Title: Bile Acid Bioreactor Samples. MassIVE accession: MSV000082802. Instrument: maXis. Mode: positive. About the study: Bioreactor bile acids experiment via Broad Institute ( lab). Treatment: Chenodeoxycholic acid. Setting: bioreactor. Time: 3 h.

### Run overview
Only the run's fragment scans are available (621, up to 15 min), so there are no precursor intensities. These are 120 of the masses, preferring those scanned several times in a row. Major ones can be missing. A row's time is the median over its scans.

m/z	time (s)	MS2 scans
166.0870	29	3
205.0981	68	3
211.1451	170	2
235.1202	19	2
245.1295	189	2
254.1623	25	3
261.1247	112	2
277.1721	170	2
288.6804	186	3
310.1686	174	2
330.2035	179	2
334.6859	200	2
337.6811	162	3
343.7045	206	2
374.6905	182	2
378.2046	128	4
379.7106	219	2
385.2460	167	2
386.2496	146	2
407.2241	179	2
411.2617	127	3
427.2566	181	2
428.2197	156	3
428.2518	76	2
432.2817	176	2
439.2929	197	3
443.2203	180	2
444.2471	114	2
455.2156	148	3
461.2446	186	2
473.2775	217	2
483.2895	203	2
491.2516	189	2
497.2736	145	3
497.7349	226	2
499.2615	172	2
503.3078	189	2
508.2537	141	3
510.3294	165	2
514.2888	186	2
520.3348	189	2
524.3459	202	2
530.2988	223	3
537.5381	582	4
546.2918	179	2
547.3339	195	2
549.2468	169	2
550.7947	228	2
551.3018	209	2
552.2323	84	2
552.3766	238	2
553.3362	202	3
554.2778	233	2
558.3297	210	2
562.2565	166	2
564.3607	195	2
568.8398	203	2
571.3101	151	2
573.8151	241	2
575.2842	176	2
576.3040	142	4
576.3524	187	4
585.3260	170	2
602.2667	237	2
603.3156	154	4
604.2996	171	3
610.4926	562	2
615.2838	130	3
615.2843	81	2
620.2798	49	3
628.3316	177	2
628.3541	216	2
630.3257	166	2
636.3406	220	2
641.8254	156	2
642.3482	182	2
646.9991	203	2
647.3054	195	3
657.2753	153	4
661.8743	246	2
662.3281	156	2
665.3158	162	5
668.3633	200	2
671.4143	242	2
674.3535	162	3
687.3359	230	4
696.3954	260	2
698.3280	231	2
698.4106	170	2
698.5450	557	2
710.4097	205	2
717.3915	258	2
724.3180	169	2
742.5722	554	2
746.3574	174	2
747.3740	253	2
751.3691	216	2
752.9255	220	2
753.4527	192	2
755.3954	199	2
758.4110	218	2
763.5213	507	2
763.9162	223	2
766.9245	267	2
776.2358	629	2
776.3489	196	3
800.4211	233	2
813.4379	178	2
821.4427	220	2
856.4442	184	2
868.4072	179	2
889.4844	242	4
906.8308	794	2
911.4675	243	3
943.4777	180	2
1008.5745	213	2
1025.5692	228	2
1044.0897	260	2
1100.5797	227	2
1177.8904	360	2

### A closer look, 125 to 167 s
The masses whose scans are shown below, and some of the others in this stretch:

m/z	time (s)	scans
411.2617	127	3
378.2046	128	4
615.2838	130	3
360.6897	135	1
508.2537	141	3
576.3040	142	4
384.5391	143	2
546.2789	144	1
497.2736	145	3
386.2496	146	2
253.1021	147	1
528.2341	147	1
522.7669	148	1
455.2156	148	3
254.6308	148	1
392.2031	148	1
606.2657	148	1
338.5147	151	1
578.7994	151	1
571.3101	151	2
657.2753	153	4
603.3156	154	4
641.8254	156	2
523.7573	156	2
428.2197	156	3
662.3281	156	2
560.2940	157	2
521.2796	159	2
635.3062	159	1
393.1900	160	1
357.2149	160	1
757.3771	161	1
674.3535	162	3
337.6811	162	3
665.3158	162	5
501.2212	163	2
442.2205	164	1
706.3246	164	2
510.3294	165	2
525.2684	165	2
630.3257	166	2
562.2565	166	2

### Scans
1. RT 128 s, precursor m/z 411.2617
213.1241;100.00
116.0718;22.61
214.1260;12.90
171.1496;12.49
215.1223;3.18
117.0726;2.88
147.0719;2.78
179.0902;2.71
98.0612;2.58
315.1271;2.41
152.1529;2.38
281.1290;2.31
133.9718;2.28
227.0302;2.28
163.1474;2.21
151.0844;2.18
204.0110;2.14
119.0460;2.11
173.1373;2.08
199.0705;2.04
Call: [M+H]+ of C20H34N4O5; probably CC(C)C(N)C(=O)NC(C(=O)N1CCCC1C(=O)N1CCCC1C(=O)O)C(C)C or a near isomer.
Peaks:
- 213.1241: C10H17N2O3+
- 171.1496: C9H19N2O+
- 116.0718: C5H10NO2+

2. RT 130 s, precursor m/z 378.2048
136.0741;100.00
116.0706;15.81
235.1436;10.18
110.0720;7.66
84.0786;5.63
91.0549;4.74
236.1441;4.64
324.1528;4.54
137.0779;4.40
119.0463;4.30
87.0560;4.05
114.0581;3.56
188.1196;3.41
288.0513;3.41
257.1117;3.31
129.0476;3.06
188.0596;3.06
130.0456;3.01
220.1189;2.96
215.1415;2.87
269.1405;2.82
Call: [M+H]+ of C19H27N3O5; probably Tyr-Val-Pro, CC(C)C(NC(=O)C(N)Cc1ccc(O)cc1)C(=O)N1CCCC1C(=O)O or a near isomer.
Peaks:
- 324.1528: C15H22N3O5+ loss of C4H6
- 235.1436: C13H19N2O2+
- 136.0741: C8H10NO+
- 119.0463: C3H7N2O3+
- 116.0706: C5H10NO2+
- 110.0720: C5H8N3+
- 91.0549: C7H7+
- 87.0560: C3H7N2O+

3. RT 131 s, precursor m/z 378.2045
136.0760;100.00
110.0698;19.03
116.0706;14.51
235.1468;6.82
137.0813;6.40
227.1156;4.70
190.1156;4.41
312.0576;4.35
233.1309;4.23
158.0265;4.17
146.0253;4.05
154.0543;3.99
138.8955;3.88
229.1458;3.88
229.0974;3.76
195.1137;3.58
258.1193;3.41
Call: [M+H]+ of C19H27N3O5; probably Tyr-Val-Pro, CC(C)C(NC(=O)C(N)Cc1ccc(O)cc1)C(=O)N1CCCC1C(=O)O or a near isomer.
Peaks:
- 136.0760: C8H10NO+
- 116.0706: C5H10NO2+
- 110.0698: C5H8N3+

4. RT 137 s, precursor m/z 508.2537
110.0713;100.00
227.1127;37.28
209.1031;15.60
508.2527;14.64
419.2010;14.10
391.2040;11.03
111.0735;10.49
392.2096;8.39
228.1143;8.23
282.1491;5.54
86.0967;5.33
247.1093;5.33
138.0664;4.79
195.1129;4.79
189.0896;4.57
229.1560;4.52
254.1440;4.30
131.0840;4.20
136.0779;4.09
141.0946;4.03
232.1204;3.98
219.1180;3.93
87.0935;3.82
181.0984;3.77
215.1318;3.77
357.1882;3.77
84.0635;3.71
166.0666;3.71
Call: Ion C22H34N7O7+, likely [M+H]+ of C22H33N7O7; structure open.
Chance of each structure for C22H33N7O7 [M+H]+:
- CCC(C)C(NC(=O)CNC(=O)C1CCC(=O)N1)C(=O)NC(Cc1cnc[nH]1)C(=O)NC(C)C(=O)O (in silico) 0.21
- something else 0.79
Peaks:
- 508.2527: precursor
- 419.2010: C19H27N6O5+ loss of C3H7NO2
- 254.1440: C7H20N5O5+
- 195.1129: C10H15N2O2+
- 138.0664: C6H8N3O+
- 131.0840: C10H11+
- 110.0713: C5H8N3+
- 86.0967: C5H12N+

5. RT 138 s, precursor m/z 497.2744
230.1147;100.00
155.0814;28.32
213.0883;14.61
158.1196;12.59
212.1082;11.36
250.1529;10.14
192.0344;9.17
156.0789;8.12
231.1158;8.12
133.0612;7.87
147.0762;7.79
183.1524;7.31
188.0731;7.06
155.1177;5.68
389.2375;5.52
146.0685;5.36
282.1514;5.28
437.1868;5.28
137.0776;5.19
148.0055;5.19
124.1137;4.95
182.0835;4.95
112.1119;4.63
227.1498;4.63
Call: [M+H]+ of C22H36N6O7; a weak lead is CCC(C)C(NC(=O)C1CCCN1C(=O)CN)C(=O)N1CCCC1C(=O)NC(CC(N)=O)C(=O)O or something close to it. A better scan would help confirm this.
Chance of each structure for C22H36N6O7 [M+H]+:
- CCC(C)C(NC(=O)C1CCCN1C(=O)CN)C(=O)N1CCCC1C(=O)NC(CC(N)=O)C(=O)O 0.24
- CC(C)CC(NC(=O)C1CCCN1C(=O)CN)C(=O)N1CCCC1C(=O)NC(CC(N)=O)C(=O)O (in silico) 0.07
- something else 0.69
Peaks:
- 389.2375: C17H33N4O6+
- 282.1514: C11H24NO7+
- 230.1147: C9H16N3O4+
- 227.1498: C10H19N4O2+
- 212.1082: C14H14NO+
- 155.1177: C8H15N2O+
- 155.0814: C7H11N2O2+
- 147.0762: C5H11N2O3+
- 133.0612: C4H9N2O3+
- 124.1137: C8H14N+
- 112.1119: C7H14N+

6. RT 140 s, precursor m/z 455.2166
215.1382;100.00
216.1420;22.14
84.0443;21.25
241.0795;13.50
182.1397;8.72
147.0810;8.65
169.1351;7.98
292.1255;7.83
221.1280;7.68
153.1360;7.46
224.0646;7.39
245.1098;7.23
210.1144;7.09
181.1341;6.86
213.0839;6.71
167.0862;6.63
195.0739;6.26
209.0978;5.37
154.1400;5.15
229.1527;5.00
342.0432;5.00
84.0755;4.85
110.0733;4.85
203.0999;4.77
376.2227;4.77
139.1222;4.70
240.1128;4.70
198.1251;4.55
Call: Ion C20H31N4O8+, likely [M+H]+ of C20H30N4O8; structure open. A better scan would help confirm this.
Chance of each structure for C20H30N4O8 [M+H]+:
- CC(C)C(NC(=O)C1CCCN1C(=O)C(CCC(=O)O)NC(=O)C1CCC(=O)N1)C(=O)O (in silico) 0.13
- something else 0.87
Peaks:
- 240.1128: C14H14N3O+
- 229.1527: C11H21N2O3+
- 224.0646: C9H10N3O4+
- 221.1280: C12H17N2O2+
- 215.1382: C10H19N2O3+
- 213.0839: C4H13N4O6+
- 210.1144: C11H16NO3+
- 209.0978: C15H13O+
- 181.1341: C10H17N2O+
- 169.1351: C9H17N2O+
- 167.0862: C13H11+
- 147.0810: C10H11O+
- 139.1222: C8H15N2+
- 84.0443: C4H6NO+

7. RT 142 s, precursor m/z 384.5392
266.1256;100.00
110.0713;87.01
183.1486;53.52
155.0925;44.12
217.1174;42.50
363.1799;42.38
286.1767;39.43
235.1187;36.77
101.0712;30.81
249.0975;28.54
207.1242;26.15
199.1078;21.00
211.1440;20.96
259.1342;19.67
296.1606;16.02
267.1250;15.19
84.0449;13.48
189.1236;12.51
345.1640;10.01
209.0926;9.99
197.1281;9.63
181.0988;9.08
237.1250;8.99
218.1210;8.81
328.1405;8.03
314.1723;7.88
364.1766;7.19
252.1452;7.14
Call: Fragments with one fitting formula: 101.0712 C4H9N2O+, 84.0449 C4H6NO+. Formula: undetermined. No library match.

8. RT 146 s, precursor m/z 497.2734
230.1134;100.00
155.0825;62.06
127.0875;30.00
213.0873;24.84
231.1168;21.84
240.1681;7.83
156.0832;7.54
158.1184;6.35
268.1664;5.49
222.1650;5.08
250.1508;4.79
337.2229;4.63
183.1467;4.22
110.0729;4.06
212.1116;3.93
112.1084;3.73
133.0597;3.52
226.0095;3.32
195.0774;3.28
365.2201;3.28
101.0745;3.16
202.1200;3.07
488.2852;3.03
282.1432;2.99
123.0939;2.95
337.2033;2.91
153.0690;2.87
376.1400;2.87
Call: [M+H]+ of C22H36N6O7; a weak lead is CCC(C)C(NC(=O)C1CCCN1C(=O)CN)C(=O)N1CCCC1C(=O)NC(CC(N)=O)C(=O)O or something close to it.
Peaks:
- 250.1508: C8H20N5O4+
- 230.1134: C9H16N3O4+
- 158.1184: C8H16NO2+
- 155.0825: C7H11N2O2+
- 127.0875: C6H11N2O+

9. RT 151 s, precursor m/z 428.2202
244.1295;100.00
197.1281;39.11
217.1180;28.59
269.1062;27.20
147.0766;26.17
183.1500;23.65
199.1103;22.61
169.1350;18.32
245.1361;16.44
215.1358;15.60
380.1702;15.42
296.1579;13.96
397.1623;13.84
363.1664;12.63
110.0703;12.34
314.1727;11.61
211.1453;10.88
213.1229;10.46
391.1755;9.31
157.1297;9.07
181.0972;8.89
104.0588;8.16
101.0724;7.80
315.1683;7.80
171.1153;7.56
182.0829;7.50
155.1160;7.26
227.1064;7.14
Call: Ion formula probably C23H30N3O5+.
Peaks:
- 363.1664: C22H23N2O3+
- 315.1683: C18H23N2O3+
- 296.1579: C14H22N3O4+
- 245.1361: C12H21O5+
- 244.1295: C10H18N3O4+
- 227.1064: C15H15O2+
- 217.1180: C9H17N2O4+
- 213.1229: C10H17N2O3+
- 211.1453: C11H19N2O2+
- 197.1281: C10H17N2O2+
- 183.1500: C10H19N2O+
- 182.0829: C9H12NO3+
- 181.0972: C9H13N2O2+
- 171.1153: C13H15+
- 169.1350: C9H17N2O+
- 155.1160: C8H15N2O+
- 147.0766: C5H11N2O3+
- 110.0703: C5H8N3+
- 101.0724: C4H9N2O+

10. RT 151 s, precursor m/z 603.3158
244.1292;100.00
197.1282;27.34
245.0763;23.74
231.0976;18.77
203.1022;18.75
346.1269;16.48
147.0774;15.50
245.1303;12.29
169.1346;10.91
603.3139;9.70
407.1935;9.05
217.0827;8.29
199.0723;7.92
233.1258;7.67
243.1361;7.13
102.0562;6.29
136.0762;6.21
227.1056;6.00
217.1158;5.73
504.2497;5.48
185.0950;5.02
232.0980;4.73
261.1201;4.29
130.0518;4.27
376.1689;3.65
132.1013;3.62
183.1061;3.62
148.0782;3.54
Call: [M+H]+ of C29H42N6O8; probably CC(C)C(N)C(=O)N1CCCC1C(=O)NC(Cc1ccc(O)cc1)C(=O)N1CCCC1C(=O)NC(CCC(N)=O)C(=O)O or a near isomer.
Peaks:
- 603.3139: precursor
- 504.2497: C24H34N5O7+ loss of C5H9NO
- 261.1201: C9H17N4O5+
- 244.1292: C10H18N3O4+
- 197.1282: C10H17N2O2+
- 185.0950: C13H13O+
- 169.1346: C9H17N2O+
- 147.0774: C5H11N2O3+
- 136.0762: C8H10NO+
- 102.0562: C4H8NO2+

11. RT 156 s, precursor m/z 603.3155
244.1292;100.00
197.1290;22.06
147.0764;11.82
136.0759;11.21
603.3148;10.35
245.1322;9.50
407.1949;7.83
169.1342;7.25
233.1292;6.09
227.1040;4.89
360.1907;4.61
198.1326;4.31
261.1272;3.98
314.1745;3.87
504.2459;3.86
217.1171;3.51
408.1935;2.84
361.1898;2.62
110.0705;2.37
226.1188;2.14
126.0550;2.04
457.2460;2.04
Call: [M+H]+ of C29H42N6O8; probably CC(C)C(N)C(=O)N1CCCC1C(=O)NC(Cc1ccc(O)cc1)C(=O)N1CCCC1C(=O)NC(CCC(N)=O)C(=O)O or a near isomer.
Peaks:
- 603.3148: precursor
- 244.1292: C10H18N3O4+
- 233.1292: C13H17N2O2+
- 197.1290: C10H17N2O2+
- 169.1342: C9H17N2O+
- 147.0764: C5H11N2O3+
- 136.0759: C8H10NO+

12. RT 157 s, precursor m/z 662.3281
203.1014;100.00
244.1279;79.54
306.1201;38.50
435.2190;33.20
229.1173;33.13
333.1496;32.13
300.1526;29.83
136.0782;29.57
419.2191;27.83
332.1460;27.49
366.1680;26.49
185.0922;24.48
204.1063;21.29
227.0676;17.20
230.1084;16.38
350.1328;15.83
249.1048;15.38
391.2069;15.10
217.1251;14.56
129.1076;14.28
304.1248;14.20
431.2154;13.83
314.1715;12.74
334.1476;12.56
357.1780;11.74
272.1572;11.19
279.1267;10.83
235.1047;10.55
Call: Ion C29H44N9O9+, likely [M+H]+ of C29H43N9O9; structure open. Class: Polypeptides. A better scan would help confirm this.
Chance of each structure for C29H43N9O9 [M+H]+:
- CC(C)CC(NC(=O)CNC(=O)C(Cc1cnc[nH]1)NC(=O)C1CCC(=O)N1)C(=O)N1CCCC1C(=O)NC(CCC(N)=O)C(=O)O (in silico) 0.09
- CCC(C)C(NC(=O)CNC(=O)C(Cc1cnc[nH]1)NC(=O)C1CCC(=O)N1)C(=O)N1CCCC1C(=O)NC(CCC(N)=O)C(=O)O (in silico) 0.07
- something else 0.84
Peaks:
- 185.0922: C8H13N2O3+

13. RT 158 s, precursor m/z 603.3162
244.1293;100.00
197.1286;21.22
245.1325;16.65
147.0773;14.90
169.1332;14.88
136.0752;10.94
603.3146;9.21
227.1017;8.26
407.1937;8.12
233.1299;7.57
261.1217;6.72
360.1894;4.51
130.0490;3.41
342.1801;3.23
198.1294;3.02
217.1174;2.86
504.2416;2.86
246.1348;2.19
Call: [M+H]+ of C29H42N6O8; probably CC(C)C(N)C(=O)N1CCCC1C(=O)NC(Cc1ccc(O)cc1)C(=O)N1CCCC1C(=O)NC(CCC(N)=O)C(=O)O or a near isomer. Class: Polypeptides.
Peaks:
- 603.3146: precursor
- 244.1293: C10H18N3O4+
- 197.1286: C10H17N2O2+
- 169.1332: C9H17N2O+
- 147.0773: C5H11N2O3+
- 136.0752: C8H10NO+

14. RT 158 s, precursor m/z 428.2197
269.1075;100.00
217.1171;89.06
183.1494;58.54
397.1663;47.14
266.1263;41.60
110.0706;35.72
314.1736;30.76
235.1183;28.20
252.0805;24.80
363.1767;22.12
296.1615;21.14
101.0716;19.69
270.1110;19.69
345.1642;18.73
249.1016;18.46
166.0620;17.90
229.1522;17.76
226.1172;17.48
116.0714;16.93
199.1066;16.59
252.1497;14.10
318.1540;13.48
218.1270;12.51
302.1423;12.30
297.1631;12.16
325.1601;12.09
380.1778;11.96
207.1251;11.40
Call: Fragments with one fitting formula: 116.0714 C5H10NO2+, 101.0716 C4H9N2O+. Formula candidates: C23H30N3O5+ 0.14. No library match.

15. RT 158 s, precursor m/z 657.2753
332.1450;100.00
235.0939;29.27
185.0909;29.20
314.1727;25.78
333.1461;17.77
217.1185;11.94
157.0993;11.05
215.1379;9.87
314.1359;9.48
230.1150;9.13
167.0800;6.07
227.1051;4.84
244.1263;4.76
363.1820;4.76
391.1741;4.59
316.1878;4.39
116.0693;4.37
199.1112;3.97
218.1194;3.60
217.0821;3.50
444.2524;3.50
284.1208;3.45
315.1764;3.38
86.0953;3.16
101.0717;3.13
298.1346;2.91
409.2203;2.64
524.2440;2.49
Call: Ion C27H41N6O13+, likely [M+H]+ of C27H40N6O13; structure open.
Chance of each structure for C27H40N6O13 [M+H]+:
- CC(C)C(NC(=O)C(CC(=O)O)NC(=O)C1CCC(=O)N1)C(=O)N1CCCC1C(=O)NC(CO)C(=O)NC(CCC(=O)O)C(=O)O (in silico) 0.22
- something else 0.78
Peaks:
- 215.1379: C10H19N2O3+
- 185.0909: C8H13N2O3+
- 157.0993: C12H13+

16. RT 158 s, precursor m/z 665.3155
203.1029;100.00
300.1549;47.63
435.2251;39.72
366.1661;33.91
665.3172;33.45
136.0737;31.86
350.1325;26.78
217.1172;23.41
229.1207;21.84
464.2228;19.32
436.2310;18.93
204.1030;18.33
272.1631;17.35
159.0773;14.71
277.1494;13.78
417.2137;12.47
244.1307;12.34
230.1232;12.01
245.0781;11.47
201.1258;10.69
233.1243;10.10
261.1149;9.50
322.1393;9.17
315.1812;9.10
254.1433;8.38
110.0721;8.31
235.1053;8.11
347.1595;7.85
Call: Ion C30H45N6O11+, likely [M+H]+ of C30H44N6O11; structure open.
Peaks:
- 665.3172: precursor
- 277.1494: C10H21N4O5+
- 254.1433: C7H20N5O5+
- 233.1243: C8H17N4O4+
- 230.1232: C8H16N5O3+
- 204.1030: C12H14NO2+
- 159.0773: C6H11N2O3+
- 110.0721: C5H8N3+

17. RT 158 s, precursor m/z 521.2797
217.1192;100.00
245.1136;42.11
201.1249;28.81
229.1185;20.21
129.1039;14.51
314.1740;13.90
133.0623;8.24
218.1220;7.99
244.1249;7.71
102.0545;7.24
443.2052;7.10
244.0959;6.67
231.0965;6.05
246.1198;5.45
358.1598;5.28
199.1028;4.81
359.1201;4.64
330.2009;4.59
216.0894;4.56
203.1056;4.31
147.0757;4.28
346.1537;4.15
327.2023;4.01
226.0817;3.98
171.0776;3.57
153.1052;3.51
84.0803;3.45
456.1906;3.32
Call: Fragments with one fitting formula: 129.1039 C6H13N2O+, 102.0545 C4H8NO2+. Formula: undetermined. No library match.

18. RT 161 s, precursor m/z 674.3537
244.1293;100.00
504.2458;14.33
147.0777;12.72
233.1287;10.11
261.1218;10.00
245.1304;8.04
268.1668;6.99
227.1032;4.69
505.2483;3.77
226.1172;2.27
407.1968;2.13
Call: [M+H]+ of C32H47N7O9; a weak lead is CC(N)C(=O)NC(C(=O)N1CCCC1C(=O)NC(Cc1ccc(O)cc1)C(=O)N1CCCC1C(=O)NC(CCC(N)=O)C(=O)O)C(C)C or something close to it.
Peaks:
- 233.1287: C13H17N2O2+
- 147.0777: C5H11N2O3+

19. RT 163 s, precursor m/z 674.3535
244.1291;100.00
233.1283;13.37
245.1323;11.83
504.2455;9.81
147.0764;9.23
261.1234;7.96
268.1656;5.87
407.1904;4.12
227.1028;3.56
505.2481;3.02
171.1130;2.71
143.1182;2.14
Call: [M+H]+ of C32H47N7O9; a weak lead is CC(N)C(=O)NC(C(=O)N1CCCC1C(=O)NC(Cc1ccc(O)cc1)C(=O)N1CCCC1C(=O)NC(CCC(N)=O)C(=O)O)C(C)C or something close to it.
Peaks:
- 268.1656: C13H22N3O3+
- 261.1234: C14H17N2O3+
- 233.1283: C13H17N2O2+
- 147.0764: C5H11N2O3+

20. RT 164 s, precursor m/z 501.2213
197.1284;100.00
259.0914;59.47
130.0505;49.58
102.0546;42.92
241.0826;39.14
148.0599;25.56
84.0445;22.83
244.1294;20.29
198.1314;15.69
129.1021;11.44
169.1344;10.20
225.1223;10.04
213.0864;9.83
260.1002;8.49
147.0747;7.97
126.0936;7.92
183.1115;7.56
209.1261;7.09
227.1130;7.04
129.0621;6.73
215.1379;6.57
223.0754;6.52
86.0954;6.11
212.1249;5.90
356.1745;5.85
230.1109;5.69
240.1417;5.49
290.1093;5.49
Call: Ion C21H33N4O10+, likely [M+H]+ of C21H32N4O10; structure open. Class: Polypeptides.
Chance of each structure for C21H32N4O10 [M+H]+:
- CCC(C)C(NC(=O)C1CCC(=O)N1)C(=O)NC(CCC(=O)O)C(=O)NC(CCC(=O)O)C(=O)O (in silico) 0.06
- CC(C)CC(NC(=O)C1CCC(=O)N1)C(=O)NC(CCC(=O)O)C(=O)NC(CCC(=O)O)C(=O)O (in silico) 0.06
- something else 0.88
Peaks:
- 290.1093: C8H20NO10+
- 244.1294: C10H18N3O4+
- 241.0826: C10H13N2O5+
- 240.1417: C9H22NO6+
- 230.1109: C9H16N3O4+
- 225.1223: C11H17N2O3+
- 223.0754: C15H11O2+
- 215.1379: C10H19N2O3+
- 213.0864: C9H13N2O4+
- 212.1249: C6H18N3O5+
- 197.1284: C10H17N2O2+
- 183.1115: C9H15N2O2+
- 169.1344: C9H17N2O+
- 148.0599: C5H10NO4+
- 147.0747: C5H11N2O3+
- 130.0505: C5H8NO3+
- 129.1021: C6H13N2O+
- 102.0546: C4H8NO2+
- 86.0954: C5H12N+
- 84.0445: C4H6NO+

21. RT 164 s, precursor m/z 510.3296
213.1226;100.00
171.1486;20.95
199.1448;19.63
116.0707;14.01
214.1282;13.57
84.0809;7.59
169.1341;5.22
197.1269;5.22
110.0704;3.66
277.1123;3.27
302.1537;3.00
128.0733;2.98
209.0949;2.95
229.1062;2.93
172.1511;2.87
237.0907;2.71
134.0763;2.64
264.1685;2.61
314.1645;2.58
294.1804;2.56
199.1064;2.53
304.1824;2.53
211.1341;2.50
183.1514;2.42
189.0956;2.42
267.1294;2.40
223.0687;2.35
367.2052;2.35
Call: [M+H]+ of C25H43N5O6; probably CC(C)C(N)C(=O)NC(C(=O)NC(C(=O)N1CCCC1C(=O)N1CCCC1C(=O)O)C(C)C)C(C)C or a near isomer. Class: Polypeptides.
Peaks:
- 213.1226: C10H17N2O3+
- 199.1448: C10H19N2O2+
- 171.1486: C9H19N2O+
- 169.1341: C9H17N2O+
- 116.0707: C5H10NO2+
- 84.0809: C5H10N+

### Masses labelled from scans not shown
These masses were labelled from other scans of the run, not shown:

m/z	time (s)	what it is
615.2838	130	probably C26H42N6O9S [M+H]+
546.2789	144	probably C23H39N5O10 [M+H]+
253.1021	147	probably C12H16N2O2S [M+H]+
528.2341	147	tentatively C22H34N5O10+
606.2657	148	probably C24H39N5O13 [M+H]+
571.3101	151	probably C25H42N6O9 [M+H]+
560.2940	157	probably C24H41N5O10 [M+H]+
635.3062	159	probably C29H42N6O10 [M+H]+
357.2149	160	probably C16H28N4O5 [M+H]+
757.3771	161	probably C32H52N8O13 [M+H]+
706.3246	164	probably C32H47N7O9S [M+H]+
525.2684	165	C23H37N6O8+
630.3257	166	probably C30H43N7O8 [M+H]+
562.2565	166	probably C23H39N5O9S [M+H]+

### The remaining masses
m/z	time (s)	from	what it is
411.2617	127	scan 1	likely CC(C)C(N)C(=O)NC(C(=O)N1CCCC1C(=O)N1CCCC1C(=O)O)C(C)C or an isomer, C20H34N4O5 [M+H]+
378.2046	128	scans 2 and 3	likely Tyr-Val-Pro or an isomer, C19H27N3O5 [M+H]+
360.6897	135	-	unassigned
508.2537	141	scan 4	probably C22H33N7O7 [M+H]+
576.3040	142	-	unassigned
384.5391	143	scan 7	unassigned
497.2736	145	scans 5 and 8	tentatively CCC(C)C(NC(=O)C1CCCN1C(=O)CN)C(=O)N1CCCC1C(=O)NC(CC(N)=O)C(=O)O or an isomer, C22H36N6O7 [M+H]+
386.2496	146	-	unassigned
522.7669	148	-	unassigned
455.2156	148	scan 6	probably C20H30N4O8 [M+H]+
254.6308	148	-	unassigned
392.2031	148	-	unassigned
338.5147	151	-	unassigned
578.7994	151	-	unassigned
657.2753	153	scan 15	probably C27H40N6O13 [M+H]+
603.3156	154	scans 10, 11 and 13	likely CC(C)C(N)C(=O)N1CCCC1C(=O)NC(Cc1ccc(O)cc1)C(=O)N1CCCC1C(=O)NC(CCC(N)=O)C(=O)O or an isomer, C29H42N6O8 [M+H]+
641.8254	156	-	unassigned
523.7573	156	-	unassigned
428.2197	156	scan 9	tentatively C23H30N3O5+
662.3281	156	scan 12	probably C29H43N9O9 [M+H]+
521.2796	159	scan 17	unassigned
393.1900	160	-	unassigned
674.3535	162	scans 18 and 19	tentatively CC(N)C(=O)NC(C(=O)N1CCCC1C(=O)NC(Cc1ccc(O)cc1)C(=O)N1CCCC1C(=O)NC(CCC(N)=O)C(=O)O)C(C)C or an isomer, C32H47N7O9 [M+H]+
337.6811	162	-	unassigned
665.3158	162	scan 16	probably C30H44N6O11 [M+H]+
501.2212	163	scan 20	probably C21H32N4O10 [M+H]+
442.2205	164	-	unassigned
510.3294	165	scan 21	likely CC(C)C(N)C(=O)NC(C(=O)NC(C(=O)N1CCCC1C(=O)N1CCCC1C(=O)O)C(C)C)C(C)C or an isomer, C25H43N5O6 [M+H]+